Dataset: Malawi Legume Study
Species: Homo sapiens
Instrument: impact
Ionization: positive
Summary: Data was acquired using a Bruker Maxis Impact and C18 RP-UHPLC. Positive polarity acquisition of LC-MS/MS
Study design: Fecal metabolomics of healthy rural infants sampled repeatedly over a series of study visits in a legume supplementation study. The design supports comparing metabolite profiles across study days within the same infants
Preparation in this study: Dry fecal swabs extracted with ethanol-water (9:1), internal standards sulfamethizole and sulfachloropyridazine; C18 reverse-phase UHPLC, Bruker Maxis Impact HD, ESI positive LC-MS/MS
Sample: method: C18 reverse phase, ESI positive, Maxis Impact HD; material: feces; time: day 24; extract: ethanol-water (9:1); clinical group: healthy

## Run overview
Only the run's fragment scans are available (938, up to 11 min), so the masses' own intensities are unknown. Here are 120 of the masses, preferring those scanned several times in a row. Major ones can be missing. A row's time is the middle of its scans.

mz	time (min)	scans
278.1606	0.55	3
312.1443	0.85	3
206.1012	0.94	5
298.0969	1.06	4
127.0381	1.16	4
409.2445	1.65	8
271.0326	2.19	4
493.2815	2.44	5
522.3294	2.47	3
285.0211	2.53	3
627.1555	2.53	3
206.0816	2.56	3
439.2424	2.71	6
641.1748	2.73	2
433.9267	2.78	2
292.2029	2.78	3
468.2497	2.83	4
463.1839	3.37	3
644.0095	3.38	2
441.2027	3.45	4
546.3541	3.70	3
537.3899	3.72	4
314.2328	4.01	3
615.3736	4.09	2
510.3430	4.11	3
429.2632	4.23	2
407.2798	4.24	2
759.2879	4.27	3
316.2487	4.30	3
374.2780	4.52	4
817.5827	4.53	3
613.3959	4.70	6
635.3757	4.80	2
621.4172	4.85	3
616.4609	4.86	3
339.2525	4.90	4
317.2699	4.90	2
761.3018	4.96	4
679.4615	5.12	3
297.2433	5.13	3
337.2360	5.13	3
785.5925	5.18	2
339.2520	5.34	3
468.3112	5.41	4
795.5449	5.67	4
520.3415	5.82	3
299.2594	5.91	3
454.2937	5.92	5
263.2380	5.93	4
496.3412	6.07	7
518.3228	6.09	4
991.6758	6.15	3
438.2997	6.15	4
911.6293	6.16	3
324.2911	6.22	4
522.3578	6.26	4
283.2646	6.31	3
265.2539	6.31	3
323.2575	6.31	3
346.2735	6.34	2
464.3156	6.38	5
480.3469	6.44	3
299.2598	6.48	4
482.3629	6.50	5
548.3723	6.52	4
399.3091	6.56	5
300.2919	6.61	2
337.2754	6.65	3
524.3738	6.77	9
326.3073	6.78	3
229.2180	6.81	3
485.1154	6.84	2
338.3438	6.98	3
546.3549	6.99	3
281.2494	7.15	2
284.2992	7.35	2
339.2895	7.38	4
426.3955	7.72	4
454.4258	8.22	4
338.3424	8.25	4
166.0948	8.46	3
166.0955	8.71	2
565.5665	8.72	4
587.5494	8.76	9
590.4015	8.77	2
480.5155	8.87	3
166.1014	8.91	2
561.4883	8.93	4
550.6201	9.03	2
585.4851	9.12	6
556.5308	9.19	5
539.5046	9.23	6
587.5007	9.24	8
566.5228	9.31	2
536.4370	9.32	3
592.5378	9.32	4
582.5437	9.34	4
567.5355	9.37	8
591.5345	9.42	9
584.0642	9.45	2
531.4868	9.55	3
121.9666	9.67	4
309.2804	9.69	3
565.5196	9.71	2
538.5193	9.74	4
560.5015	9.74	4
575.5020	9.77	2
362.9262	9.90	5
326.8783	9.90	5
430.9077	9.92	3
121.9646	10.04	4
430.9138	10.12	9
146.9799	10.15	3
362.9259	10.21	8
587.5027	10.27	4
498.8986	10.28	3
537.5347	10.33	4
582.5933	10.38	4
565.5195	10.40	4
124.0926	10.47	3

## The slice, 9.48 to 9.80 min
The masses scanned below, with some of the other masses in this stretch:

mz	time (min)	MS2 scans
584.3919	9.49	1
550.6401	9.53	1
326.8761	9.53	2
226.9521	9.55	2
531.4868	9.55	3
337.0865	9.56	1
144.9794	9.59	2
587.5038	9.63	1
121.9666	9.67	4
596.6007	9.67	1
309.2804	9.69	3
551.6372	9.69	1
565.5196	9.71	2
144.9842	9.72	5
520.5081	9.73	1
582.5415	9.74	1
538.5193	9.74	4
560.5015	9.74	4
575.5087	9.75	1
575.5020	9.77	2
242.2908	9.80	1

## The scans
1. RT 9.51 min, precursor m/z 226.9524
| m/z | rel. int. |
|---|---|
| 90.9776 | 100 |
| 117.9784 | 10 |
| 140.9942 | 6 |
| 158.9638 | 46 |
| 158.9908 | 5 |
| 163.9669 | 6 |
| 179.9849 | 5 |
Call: Reads as salt cluster ion. Confidence 0.80.

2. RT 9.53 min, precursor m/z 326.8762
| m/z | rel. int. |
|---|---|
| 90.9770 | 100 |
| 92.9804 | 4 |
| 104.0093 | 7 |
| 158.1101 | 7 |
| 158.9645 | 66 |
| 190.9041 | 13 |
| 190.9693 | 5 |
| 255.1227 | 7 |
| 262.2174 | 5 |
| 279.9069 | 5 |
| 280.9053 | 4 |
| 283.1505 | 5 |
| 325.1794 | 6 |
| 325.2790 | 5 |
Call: Reads as inorganic or metal-containing ion. Confidence 0.80.

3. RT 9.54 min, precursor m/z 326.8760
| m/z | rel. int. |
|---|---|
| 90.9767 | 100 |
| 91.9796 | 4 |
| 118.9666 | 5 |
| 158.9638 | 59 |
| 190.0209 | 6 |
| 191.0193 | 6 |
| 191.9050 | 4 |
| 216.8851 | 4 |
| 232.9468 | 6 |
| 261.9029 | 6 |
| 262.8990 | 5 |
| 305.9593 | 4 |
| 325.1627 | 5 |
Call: Likely salt cluster ion: C2H4O4Cl2F3Na3K+. Confidence 0.97.

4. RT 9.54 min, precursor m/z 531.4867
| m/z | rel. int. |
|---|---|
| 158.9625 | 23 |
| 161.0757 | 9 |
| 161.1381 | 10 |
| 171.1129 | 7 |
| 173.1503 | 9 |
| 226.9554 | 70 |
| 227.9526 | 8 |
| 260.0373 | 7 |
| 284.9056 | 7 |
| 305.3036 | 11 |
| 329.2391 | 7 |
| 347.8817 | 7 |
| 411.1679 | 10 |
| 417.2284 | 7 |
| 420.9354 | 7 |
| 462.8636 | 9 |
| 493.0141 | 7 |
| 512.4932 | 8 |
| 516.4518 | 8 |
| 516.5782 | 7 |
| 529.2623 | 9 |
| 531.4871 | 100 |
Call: Ion formula probably C32H64N2NaO2+. Another ion of the same compound would help confirm this.

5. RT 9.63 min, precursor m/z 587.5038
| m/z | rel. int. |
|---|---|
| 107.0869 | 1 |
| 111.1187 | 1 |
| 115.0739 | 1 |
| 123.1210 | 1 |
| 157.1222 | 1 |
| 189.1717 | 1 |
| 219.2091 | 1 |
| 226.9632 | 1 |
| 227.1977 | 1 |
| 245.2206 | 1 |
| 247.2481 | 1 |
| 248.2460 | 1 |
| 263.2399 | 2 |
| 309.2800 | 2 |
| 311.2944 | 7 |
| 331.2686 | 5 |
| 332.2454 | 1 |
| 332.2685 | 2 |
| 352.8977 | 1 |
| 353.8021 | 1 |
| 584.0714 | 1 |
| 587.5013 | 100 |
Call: Ion formula probably C36H68NaO4+. Another ion of the same compound would help confirm this.

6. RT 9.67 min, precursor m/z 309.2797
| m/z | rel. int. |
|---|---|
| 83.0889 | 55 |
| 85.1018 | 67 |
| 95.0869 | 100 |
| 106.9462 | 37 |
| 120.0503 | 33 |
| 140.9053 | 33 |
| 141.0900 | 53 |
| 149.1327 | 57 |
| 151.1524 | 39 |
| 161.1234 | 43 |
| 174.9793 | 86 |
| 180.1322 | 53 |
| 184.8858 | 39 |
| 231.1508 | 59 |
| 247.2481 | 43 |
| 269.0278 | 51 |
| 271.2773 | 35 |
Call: The ion is C20H37O2+. May be an in-source fragment.

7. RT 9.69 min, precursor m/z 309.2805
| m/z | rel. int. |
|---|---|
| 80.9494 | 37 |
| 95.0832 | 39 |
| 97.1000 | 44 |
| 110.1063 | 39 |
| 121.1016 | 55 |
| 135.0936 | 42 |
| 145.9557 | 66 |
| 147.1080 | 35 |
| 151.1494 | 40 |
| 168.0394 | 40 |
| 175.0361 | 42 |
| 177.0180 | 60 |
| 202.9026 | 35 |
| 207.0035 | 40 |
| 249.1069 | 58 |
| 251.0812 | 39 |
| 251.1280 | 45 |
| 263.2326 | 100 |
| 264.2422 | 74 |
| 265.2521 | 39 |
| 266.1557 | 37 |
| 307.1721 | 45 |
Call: Ion formula probably C20H37O2+. May be an in-source fragment.

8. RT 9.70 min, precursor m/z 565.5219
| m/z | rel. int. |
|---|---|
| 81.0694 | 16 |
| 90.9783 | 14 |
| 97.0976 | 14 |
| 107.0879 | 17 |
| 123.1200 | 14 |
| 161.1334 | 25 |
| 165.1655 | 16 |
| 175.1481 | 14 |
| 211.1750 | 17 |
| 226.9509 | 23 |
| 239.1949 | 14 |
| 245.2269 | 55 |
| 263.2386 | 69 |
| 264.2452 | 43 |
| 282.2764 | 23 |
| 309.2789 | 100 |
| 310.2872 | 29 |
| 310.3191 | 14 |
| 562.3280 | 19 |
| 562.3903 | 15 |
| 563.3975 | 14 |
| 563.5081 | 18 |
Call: Ion formula probably C36H69O4+. Confidence 0.80.
Fragment ions:
- 81.0694 C6H9+
- 161.1334 C12H17+
- 165.1655 C12H21+
- 175.1481 C13H19+
- 245.2269 C18H29+
- 263.2386 C18H31O+
- 309.2789 C20H37O2+

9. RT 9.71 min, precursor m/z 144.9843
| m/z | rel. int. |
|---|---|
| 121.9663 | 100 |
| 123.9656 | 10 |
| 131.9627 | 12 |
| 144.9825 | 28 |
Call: Ion formula probably C5H2N2NaS+. A better scan would help confirm this. Much of the strong signal is not assigned to this ion.

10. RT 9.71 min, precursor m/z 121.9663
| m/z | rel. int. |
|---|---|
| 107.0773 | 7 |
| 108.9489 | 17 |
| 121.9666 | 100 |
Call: Reads as inorganic or metal-containing ion. A better scan would help confirm this. Confidence 0.73.

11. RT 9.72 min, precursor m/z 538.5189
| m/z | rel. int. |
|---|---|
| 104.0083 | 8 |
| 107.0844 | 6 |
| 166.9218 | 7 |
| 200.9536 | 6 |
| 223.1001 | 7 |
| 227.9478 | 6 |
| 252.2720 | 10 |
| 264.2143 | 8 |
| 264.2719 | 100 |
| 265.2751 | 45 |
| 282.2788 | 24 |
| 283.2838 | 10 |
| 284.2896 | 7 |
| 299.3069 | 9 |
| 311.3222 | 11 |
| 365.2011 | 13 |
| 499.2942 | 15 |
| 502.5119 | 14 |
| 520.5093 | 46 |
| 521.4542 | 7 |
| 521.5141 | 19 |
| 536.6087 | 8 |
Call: The fragments point to ceramide: Cer 18:1;O2/16:0, C34H67NO3, [M+H]+.
Fragment ions:
- 252.2720 C17H34N+
- 264.2719 C18H34N+
- 282.2788 C18H36NO+
- 520.5093 C34H66NO2+ (H2O lost)

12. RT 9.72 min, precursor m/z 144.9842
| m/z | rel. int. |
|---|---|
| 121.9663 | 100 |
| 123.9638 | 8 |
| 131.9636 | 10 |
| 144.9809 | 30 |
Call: Ion formula probably C5H2N2NaS+. A better scan would help confirm this. Much of the strong signal is not assigned to this ion.

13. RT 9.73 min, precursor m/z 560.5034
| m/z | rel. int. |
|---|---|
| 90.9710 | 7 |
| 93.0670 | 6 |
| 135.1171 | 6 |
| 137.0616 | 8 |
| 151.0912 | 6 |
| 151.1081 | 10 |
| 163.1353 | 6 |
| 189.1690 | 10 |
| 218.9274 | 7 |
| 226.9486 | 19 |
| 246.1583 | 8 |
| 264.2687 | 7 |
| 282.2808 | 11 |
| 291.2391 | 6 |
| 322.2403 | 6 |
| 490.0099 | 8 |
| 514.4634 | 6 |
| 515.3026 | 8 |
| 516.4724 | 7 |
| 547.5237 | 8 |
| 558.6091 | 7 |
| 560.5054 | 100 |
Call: Elutes with scan 11, and the two masses fit one molecule, C34H67NO3, as [M+H]+ there and [M+Na]+ here. Going by this scan only: Ion formula probably C36H66NO3+. A better scan would help confirm this.

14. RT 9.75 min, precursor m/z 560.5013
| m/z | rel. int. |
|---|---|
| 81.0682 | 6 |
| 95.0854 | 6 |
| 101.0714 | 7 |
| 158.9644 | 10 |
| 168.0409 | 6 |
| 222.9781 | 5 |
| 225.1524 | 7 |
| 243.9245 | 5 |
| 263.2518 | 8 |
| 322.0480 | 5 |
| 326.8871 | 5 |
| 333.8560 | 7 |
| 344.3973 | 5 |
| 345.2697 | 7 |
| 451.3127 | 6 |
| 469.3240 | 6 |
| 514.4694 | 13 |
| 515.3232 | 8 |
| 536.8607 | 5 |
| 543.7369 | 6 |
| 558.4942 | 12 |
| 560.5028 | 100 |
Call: Elutes with scan 11, and the two masses fit one molecule, C34H67NO3, as [M+H]+ there and [M+Na]+ here. From this scan alone: Ion formula probably C36H66NO3+. A better scan would help confirm this.

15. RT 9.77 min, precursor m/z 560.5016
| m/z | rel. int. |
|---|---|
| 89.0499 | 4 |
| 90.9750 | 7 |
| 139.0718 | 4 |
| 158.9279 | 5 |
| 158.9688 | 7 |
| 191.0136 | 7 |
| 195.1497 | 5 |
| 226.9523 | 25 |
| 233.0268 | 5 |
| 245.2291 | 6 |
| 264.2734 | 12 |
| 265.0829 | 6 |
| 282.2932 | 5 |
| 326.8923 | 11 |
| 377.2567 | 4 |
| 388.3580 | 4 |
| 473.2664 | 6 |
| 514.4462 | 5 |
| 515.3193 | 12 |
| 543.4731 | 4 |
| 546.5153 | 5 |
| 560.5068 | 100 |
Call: Appears at about the same time as scan 11, and together they fit one molecule, C34H67NO3, as [M+H]+ there and [M+Na]+ here. Without that clue: Ion formula probably C36H66NO3+. A better scan would help confirm this.

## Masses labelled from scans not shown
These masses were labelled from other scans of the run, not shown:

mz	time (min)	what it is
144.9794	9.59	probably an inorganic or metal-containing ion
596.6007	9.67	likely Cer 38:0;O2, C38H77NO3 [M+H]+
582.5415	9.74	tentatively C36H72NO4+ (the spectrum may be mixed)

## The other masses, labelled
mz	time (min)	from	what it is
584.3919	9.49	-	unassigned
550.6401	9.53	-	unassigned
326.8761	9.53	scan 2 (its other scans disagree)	probably an inorganic or metal-containing ion
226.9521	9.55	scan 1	probably a salt cluster ion
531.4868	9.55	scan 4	tentatively C32H64N2NaO2+
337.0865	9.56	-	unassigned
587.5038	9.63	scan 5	tentatively C36H68NaO4+
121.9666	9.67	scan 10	probably an inorganic or metal-containing ion
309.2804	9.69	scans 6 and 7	probably C20H37O2+
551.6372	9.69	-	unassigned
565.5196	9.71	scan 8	tentatively C36H69O4+
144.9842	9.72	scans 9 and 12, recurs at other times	tentatively C5H2N2NaS+ (the spectrum may be mixed) (perhaps background, or a peak's tail)
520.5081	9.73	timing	probably [M+H-H2O]+ of the molecule that gives 538.5193 (Cer 18:1;O2/16:0)
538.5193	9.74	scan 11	Cer 18:1;O2/16:0, C34H67NO3 [M+H]+
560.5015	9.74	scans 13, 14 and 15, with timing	tentatively C36H66NO3+, though it may just be [M+Na]+ of the molecule that gives 538.5193 (Cer 18:1;O2/16:0)
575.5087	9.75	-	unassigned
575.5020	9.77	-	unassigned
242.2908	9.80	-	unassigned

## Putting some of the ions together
- At 9.74 min, 2 masses probably come from one molecule, Cer 18:1;O2/16:0 (C34H67NO3): 538.5193 [M+H]+ and 520.5081 [M+H-H2O]+.